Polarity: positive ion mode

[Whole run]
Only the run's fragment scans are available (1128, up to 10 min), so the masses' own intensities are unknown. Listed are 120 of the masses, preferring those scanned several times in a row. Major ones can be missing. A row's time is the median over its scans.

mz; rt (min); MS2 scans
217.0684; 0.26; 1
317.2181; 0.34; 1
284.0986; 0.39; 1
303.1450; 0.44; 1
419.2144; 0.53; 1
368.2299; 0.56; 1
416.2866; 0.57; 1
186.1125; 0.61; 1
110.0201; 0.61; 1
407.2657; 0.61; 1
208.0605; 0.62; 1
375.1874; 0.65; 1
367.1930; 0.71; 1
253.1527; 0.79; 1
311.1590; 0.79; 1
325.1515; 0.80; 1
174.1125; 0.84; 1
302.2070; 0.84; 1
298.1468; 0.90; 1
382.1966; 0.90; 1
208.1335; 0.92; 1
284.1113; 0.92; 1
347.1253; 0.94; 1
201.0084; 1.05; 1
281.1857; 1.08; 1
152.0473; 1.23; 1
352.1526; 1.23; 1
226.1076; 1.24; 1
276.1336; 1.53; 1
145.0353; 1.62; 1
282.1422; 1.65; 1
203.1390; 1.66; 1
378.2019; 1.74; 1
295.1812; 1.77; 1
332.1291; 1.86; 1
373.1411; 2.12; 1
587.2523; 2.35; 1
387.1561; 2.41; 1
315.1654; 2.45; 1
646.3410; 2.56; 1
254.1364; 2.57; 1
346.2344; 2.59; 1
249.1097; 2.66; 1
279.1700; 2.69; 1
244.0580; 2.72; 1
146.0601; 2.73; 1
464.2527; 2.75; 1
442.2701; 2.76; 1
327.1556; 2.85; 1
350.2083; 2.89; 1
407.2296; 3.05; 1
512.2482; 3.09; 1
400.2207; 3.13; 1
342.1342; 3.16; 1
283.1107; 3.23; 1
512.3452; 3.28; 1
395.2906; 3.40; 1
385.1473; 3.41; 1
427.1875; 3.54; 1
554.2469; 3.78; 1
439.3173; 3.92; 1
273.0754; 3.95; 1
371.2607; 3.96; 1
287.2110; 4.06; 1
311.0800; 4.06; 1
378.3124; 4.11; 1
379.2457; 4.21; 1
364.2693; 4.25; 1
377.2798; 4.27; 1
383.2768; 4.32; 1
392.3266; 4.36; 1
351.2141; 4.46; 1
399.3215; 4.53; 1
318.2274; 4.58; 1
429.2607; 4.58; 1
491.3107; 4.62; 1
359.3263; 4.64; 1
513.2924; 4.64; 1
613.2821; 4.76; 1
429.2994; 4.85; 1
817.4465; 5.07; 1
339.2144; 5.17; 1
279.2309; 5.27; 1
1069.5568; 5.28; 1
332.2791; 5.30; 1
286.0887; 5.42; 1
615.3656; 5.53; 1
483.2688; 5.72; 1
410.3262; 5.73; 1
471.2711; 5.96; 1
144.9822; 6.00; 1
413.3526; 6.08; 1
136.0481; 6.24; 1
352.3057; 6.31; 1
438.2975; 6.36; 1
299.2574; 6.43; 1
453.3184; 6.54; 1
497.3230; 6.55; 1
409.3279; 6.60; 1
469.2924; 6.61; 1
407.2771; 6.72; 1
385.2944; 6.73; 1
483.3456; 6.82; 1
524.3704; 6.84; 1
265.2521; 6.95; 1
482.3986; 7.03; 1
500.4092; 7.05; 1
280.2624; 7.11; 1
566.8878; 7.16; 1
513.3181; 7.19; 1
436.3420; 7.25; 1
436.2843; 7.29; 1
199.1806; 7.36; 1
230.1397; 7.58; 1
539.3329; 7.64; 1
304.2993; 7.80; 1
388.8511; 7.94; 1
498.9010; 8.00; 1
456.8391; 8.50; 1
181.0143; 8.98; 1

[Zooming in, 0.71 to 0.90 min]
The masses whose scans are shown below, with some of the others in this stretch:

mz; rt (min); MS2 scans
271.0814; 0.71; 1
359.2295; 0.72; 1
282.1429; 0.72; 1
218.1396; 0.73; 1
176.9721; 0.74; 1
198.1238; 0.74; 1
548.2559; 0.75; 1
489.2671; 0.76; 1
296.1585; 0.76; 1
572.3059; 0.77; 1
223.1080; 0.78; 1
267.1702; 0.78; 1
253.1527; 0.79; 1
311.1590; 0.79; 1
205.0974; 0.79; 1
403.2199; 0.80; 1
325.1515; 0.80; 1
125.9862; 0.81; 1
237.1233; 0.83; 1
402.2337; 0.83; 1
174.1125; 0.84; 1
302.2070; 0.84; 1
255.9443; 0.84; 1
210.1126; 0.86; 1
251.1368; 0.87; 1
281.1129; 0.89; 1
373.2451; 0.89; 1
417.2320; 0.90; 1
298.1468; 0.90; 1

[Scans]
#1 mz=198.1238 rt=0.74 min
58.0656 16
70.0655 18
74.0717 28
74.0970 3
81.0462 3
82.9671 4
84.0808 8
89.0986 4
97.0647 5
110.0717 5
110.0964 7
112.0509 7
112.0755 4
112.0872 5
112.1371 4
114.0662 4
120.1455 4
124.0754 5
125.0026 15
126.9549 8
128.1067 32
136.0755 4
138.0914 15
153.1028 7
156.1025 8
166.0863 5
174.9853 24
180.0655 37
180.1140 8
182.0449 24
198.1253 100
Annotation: C9H16N3O2+; most likely C9H15N3O2 as [M+H]+. No structure assigned.
Peak assignments: 198.1253 = precursor | 180.1140 = C9H14N3O+ (loss of H2O) | 156.1025 = C8H14NO2+ (loss of CH2N2) | 153.1028 = C8H13N2O+ (loss of CH3NO) | 138.0914 = C8H12NO+ (loss of CH4N2O) | 136.0755 = C8H10NO+ (loss of CH6N2O) | 128.1067 = C7H14NO+ (loss of C2H2N2O) | 124.0754 = C7H10NO+ (loss of C2H6N2O) | 114.0662 = C4H8N3O+ (loss of C5H8O) | 112.0872 = C5H10N3+ (loss of C4H6O2) | 112.0755 = C6H10NO+ (loss of C3H6N2O) | 112.0509 = C4H6N3O+ (loss of C5H10O) | 110.0964 = C7H12N+ (loss of C2H4N2O2) | 110.0717 = C5H8N3+ (loss of C4H8O2) | 97.0647 = C6H9O+ | 84.0808 = C5H10N+ | 74.0970 = C4H12N+ | 70.0655 = C4H8N+ | 58.0656 = C3H8N+
Structure candidates, most likely first: Dulcin, CCOc1ccc(NC(N)=O)cc1 as [M+NH4]+ (0.07) | 2-amino-9-methyl-1-oxa-3,9-diazaspiro[4.6]undec-2-en-4-one, CN1CCCC2(CC1)OC(N)=NC2=O as [M+H]+ (0.04) | none of these (0.89)

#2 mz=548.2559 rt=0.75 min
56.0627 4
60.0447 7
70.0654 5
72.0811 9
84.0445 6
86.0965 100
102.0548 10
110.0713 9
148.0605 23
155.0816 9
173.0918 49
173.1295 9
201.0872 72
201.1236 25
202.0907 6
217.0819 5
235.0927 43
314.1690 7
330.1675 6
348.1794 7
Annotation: C22H38N5O11+; most likely C22H37N5O11 as [M+H]+. No structure assigned. Class: Polypeptides.
Peak assignments: 235.0927 = C8H15N2O6+ | 217.0819 = C8H13N2O5+ | 201.1236 = C9H17N2O3+ | 201.0872 = C8H13N2O4+ | 173.1295 = C8H17N2O2+ | 173.0918 = C7H13N2O3+ | 155.0816 = C7H11N2O2+ | 148.0605 = C5H10NO4+ | 110.0713 = C5H8N3+ | 102.0548 = C4H8NO2+ | 86.0965 = C5H12N+ | 84.0445 = C4H6NO+ | 72.0811 = C4H10N+ | 70.0654 = C4H8N+ | 60.0447 = C2H6NO+

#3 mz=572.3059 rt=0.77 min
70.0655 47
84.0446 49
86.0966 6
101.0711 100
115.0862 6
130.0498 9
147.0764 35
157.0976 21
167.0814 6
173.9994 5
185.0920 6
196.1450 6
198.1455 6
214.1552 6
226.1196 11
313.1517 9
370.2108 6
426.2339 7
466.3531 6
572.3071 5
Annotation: C24H42N7O9+; most likely C24H41N7O9 as [M+H]+. No structure assigned. Class: Polypeptides.
Peak assignments: 572.3071 = precursor | 426.2339 = C19H32N5O6+ | 313.1517 = C13H21N4O5+ | 226.1196 = C10H16N3O3+ | 214.1552 = C10H20N3O2+ | 198.1455 = C7H16N7+ | 196.1450 = C10H18N3O+ | 185.0920 = C8H13N2O3+ | 167.0814 = C8H11N2O2+ | 157.0976 = C7H13N2O2+ | 147.0764 = C5H11N2O3+ | 130.0498 = C5H8NO3+ | 115.0862 = C5H11N2O+ | 101.0711 = C4H9N2O+ | 86.0966 = C5H12N+ | 84.0446 = C4H6NO+ | 70.0655 = C4H8N+

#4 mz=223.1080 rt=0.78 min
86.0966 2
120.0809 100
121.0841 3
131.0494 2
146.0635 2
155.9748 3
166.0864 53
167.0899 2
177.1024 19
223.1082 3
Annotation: Level 2: Glycyl-L-phenylalanine | C11H14N2O3 | [M+H]+ | NCC(=O)NC(Cc1ccccc1)C(=O)O No standard was run, so an isomer is possible. Belongs to Carboxylic acids and derivatives.
Peak assignments: 223.1082 = precursor | 177.1024 = C10H13N2O+ (loss of CH2O2) | 166.0864 = C9H12NO2+ (piece *NC(Cc1ccccc1)C(=O)O) | 131.0494 = C9H7O+ (loss of C2H8N2O2) | 120.0809 = C8H10N+ phenylalanine immonium

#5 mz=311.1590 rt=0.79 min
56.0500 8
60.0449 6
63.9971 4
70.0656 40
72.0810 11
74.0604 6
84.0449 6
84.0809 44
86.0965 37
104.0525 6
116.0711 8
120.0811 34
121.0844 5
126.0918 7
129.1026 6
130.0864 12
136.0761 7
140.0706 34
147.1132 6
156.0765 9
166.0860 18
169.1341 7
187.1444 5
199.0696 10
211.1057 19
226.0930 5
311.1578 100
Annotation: Ranked ion formulas (unconfirmed): C15H23N2O5+, score 0.12. Low-mass fragments fit 169.1341 C9H17N2O+, 147.1132 C6H15N2O2+, 140.0706 C7H10NO2+, 136.0761 C8H10NO+, 130.0864 C6H12NO2+, 129.1026 C6H13N2O+, 126.0918 C7H12NO+, 120.0811 C8H10N+, 116.0711 C5H10NO2+, 86.0965 C5H12N+, 84.0809 C5H10N+, 84.0449 C4H6NO+, 74.0604 C3H8NO+, 72.0810 C4H10N+, 70.0656 C4H8N+, 60.0449 C2H6NO+, 56.0500 C3H6N+. Possible markers: 136.0761 (tyrosine immonium), 120.0811 (phenylalanine immonium), 86.0965 (leucine or isoleucine immonium).

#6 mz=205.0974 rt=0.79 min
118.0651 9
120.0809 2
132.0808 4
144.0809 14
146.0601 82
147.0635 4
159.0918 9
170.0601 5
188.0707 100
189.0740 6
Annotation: [M+H]+, C11H12N2O2, NC(Cc1c[nH]c2ccccc12)C(=O)O, Tryptophan [level 2] The isomer O=C(O)CNCc1c[nH]c2ccccc12 fits about as well. Class: Organoheterocyclic compounds > Indoles and derivatives.
Peak assignments: 188.0707 = C11H10NO2+ (loss of NH3) | 170.0601 = C11H8NO+ (loss of H2O + NH3) | 159.0918 = C10H11N2+ (loss of CH2O2) | 146.0601 = C9H8NO+ (loss of C2H5NO) | 144.0809 = C10H10N+ (loss of CH3NO2) | 132.0808 = C9H10N+ (loss of C2H3NO2) | 118.0651 = C8H8N+ (loss of C3H5NO2)

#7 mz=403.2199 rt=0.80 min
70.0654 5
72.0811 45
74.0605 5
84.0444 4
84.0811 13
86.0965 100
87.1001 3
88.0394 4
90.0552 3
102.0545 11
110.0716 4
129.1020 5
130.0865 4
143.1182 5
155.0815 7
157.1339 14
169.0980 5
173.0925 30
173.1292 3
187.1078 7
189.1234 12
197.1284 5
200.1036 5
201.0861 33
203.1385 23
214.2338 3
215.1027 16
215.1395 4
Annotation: C17H31N4O7+; most likely C17H30N4O7 as [M+H]+. No structure assigned.
Peak assignments: 215.1395 = C10H19N2O3+ | 215.1027 = C9H15N2O4+ | 203.1385 = C9H19N2O3+ | 200.1036 = C8H14N3O3+ | 197.1284 = C10H17N2O2+ | 189.1234 = C8H17N2O3+ | 187.1078 = C8H15N2O3+ | 173.0925 = C7H13N2O3+ | 169.0980 = C8H13N2O2+ | 157.1339 = C8H17N2O+ | 155.0815 = C7H11N2O2+ | 143.1182 = C7H15N2O+ | 129.1020 = C6H13N2O+ | 110.0716 = C5H8N3+ | 102.0545 = C4H8NO2+ | 88.0394 = C3H6NO2+ | 86.0965 = C5H12N+ | 84.0811 = C5H10N+ | 84.0444 = C4H6NO+ | 74.0605 = C3H8NO+ | 72.0811 = C4H10N+ | 70.0654 = C4H8N+

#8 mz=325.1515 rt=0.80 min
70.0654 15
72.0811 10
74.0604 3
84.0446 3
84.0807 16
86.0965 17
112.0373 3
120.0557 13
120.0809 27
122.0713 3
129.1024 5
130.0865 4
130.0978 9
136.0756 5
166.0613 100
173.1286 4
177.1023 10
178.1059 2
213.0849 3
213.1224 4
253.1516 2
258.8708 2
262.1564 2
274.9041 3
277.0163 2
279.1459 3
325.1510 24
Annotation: Tentative composition C14H21N4O5+. Class: Carboxylic acids and derivatives.
Peak assignments: 325.1510 = precursor | 177.1023 = C10H13N2O+ | 166.0613 = C7H8N3O2+ | 136.0756 = C8H10NO+ | 130.0978 = C5H12N3O+ | 129.1024 = C6H13N2O+ | 120.0809 = C8H10N+ | 120.0557 = C6H6N3+ | 86.0965 = C5H12N+ | 84.0807 = C5H10N+ | 72.0811 = C4H10N+ | 70.0654 = C4H8N+

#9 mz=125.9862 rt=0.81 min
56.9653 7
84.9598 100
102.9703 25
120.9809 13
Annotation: Probably not a sample metabolite as such: calcium adduct ion, CaC3H4NO2+.

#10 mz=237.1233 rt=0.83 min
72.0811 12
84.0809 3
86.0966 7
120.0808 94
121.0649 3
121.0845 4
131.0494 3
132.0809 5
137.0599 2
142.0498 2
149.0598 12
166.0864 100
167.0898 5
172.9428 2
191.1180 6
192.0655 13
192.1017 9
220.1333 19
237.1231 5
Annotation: The ion is C12H17N2O3+. Class: Carboxylic acids and derivatives.
Peak assignments: 237.1231 = precursor | 192.1017 = C11H14NO2+ (loss of CH3NO) | 192.0655 = C10H10NO3+ (loss of C2H7N) | 191.1180 = C11H15N2O+ (loss of CH2O2) | 166.0864 = C9H12NO2+ (loss of C3H5NO) | 149.0598 = C9H9O2+ (loss of C3H8N2O) | 132.0809 = C9H10N+ | 120.0808 = C8H10N+ | 86.0966 = C5H12N+ | 72.0811 = C4H10N+
Structure candidates for C12H16N2O3 [M+H]+, most likely first: Ala-phe, CC(N)C(=O)NC(Cc1ccccc1)C(=O)O (0.29) | 2-(ethylcarbamoylamino)-3-phenylpropanoic acid, CCNC(=O)NC(Cc1ccccc1)C(=O)O (0.08) | beta-Ala-Phe, NCCC(=O)NC(Cc1ccccc1)C(=O)O (0.03) | none of these (0.60)

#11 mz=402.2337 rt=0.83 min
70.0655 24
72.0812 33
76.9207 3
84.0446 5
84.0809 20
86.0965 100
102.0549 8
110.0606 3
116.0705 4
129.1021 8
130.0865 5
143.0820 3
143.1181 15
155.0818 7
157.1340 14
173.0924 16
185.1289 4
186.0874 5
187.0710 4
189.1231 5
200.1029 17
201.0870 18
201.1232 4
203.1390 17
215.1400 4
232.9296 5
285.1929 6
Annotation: Low-mass fragments fit 173.0924 C7H13N2O3+, 157.1340 C8H17N2O+, 155.0818 C7H11N2O2+, 143.1181 C7H15N2O+, 130.0865 C6H12NO2+, 129.1021 C6H13N2O+, 102.0549 C4H8NO2+, 86.0965 C5H12N+, 84.0809 C5H10N+, 84.0446 C4H6NO+, 72.0812 C4H10N+, 70.0655 C4H8N+. Possible markers: 86.0965 (leucine or isoleucine immonium), 84.0809 (lysine or pipecolate immonium), 70.0655 (proline immonium).

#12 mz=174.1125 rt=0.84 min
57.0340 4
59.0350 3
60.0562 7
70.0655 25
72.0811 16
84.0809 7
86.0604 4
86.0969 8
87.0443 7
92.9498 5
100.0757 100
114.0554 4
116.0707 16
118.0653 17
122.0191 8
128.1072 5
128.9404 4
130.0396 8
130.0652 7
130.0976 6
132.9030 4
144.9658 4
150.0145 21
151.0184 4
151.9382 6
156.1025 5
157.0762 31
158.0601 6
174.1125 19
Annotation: C8H16NO3+; most likely C8H15NO3 as [M+H]+. No structure assigned.
Peak assignments: 174.1125 = precursor | 156.1025 = C8H14NO2+ (loss of H2O) | 128.1072 = C7H14NO+ (loss of CH2O2) | 116.0707 = C5H10NO2+ (loss of C3H6O) | 114.0554 = C5H8NO2+ (loss of C3H8O) | 100.0757 = C5H10NO+ (loss of C3H6O2) | 87.0443 = C4H7O2+ (loss of C4H9NO) | 86.0969 = C5H12N+ (loss of C3H4O3) | 86.0604 = C4H8NO+ (loss of C4H8O2) | 84.0809 = C5H10N+ (loss of C3H6O3) | 72.0811 = C4H10N+ | 70.0655 = C4H8N+

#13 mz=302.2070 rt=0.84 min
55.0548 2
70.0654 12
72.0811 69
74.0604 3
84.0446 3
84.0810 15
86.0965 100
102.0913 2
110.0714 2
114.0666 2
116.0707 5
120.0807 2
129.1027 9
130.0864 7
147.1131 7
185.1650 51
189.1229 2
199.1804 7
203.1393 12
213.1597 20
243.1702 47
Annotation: Tentative composition C14H28N3O4+.
Peak assignments: 243.1702 = C12H23N2O3+ (loss of C2H5NO) | 213.1597 = C11H21N2O2+ (loss of C3H7NO2) | 203.1393 = C9H19N2O3+ (loss of C5H9NO) | 199.1804 = C11H23N2O+ | 185.1650 = C10H21N2O+ | 147.1131 = C6H15N2O2+ | 130.0864 = C6H12NO2+ | 129.1027 = C6H13N2O+ | 116.0707 = C5H10NO2+ | 86.0965 = C5H12N+ | 84.0810 = C5H10N+ | 72.0811 = C4H10N+ | 70.0654 = C4H8N+
Structure candidates for C14H27N3O4 [M+H]+, most likely first: Leu-Val-Ala, CC(C)CC(N)C(=O)NC(C(=O)NC(C)C(=O)O)C(C)C (0.09) | Leu-Ala-Val, CC(C)CC(N)C(=O)NC(C)C(=O)NC(C(=O)O)C(C)C (0.08) | Ile-Val-Ala, CCC(C)C(N)C(=O)NC(C(=O)NC(C)C(=O)O)C(C)C (0.06) | Val-Leu-Ala, CC(C)CC(NC(=O)C(N)C(C)C)C(=O)NC(C)C(=O)O (0.06) | Val-Ile-Ala, CCC(C)C(NC(=O)C(N)C(C)C)C(=O)NC(C)C(=O)O (0.06) | none of these (0.65)

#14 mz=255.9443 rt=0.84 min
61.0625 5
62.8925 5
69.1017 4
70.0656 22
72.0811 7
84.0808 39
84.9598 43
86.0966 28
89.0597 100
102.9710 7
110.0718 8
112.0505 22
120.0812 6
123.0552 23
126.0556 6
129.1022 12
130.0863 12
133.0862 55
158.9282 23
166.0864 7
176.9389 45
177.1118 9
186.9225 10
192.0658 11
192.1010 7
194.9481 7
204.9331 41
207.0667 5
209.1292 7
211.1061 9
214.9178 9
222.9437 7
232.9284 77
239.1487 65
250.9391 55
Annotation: Reads as inorganic or metal-containing ion.

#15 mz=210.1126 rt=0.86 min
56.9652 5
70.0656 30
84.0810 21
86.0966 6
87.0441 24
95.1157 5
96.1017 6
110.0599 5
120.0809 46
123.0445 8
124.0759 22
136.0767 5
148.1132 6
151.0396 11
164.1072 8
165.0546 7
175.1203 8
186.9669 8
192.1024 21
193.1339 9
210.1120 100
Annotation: The ion is C11H16NO3+.
Peak assignments: 210.1120 = precursor | 192.1024 = C11H14NO2+ (loss of H2O) | 165.0546 = C9H9O3+ (loss of C2H7N) | 164.1072 = C10H14NO+ (loss of CH2O2) | 151.0396 = C8H7O3+ (loss of C3H9N) | 136.0767 = C8H10NO+ (loss of C3H6O2) | 124.0759 = C7H10NO+ (loss of C4H6O2) | 123.0445 = C7H7O2+ (loss of C4H9NO) | 120.0809 = C8H10N+ (loss of C3H6O3) | 110.0599 = C6H8NO+ | 87.0441 = C4H7O2+ | 86.0966 = C5H12N+ | 84.0810 = C5H10N+ | 70.0656 = C4H8N+

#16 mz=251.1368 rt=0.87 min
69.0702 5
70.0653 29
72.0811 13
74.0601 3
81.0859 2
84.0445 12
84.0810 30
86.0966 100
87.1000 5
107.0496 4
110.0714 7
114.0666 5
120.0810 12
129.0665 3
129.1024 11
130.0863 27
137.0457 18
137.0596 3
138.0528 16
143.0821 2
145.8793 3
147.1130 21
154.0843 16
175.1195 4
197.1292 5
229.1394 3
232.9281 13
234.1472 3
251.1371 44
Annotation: C11H20N2NaO3+; most likely C11H20N2O3 as [M+Na]+. No structure assigned. This ion alone may not settle the call.
Peak assignments: 251.1371 = precursor | 197.1292 = C10H17N2O2+ (loss of CH3NaO) | 154.0843 = C6H13NNaO2+ (loss of C5H7NO) | 147.1130 = C6H15N2O2+ | 138.0528 = C5H9NNaO2+ | 130.0863 = C6H12NO2+ | 129.1024 = C6H13N2O+ | 120.0810 = C8H10N+ | 107.0496 = C7H7O+ | 86.0966 = C5H12N+ | 84.0810 = C5H10N+ | 84.0445 = C4H6NO+ | 72.0811 = C4H10N+ | 70.0653 = C4H8N+ | 69.0702 = C5H9+

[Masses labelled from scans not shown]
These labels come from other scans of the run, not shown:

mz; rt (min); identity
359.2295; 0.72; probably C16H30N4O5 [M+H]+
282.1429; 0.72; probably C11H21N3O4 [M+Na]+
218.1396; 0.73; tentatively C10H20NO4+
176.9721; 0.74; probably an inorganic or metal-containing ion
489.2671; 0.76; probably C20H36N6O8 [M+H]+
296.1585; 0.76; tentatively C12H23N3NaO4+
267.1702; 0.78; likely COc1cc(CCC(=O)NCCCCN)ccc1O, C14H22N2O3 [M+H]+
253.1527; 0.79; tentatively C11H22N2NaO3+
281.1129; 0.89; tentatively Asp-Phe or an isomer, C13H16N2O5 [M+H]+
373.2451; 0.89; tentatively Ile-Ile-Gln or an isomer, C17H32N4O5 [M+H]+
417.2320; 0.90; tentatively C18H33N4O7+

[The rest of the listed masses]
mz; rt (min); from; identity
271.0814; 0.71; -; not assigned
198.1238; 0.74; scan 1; probably C9H15N3O2 [M+H]+
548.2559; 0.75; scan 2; probably C22H37N5O11 [M+H]+
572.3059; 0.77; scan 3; probably C24H41N7O9 [M+H]+
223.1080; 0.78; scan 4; putatively Glycyl-L-phenylalanine, C11H14N2O3 [M+H]+
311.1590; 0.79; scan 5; not assigned
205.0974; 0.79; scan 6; putatively Tryptophan or an isomer, C11H12N2O2 [M+H]+
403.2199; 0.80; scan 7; probably C17H30N4O7 [M+H]+
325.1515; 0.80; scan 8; tentatively C14H21N4O5+
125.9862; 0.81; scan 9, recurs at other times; probably a calcium adduct ion (perhaps background, or a peak's tail)
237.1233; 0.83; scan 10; C12H17N2O3+
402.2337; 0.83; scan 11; not assigned
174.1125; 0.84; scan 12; probably C8H15NO3 [M+H]+
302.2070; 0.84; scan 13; tentatively C14H28N3O4+
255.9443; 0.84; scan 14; probably an inorganic or metal-containing ion
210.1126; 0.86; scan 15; C11H16NO3+
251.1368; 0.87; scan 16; probably C11H20N2O3 [M+Na]+
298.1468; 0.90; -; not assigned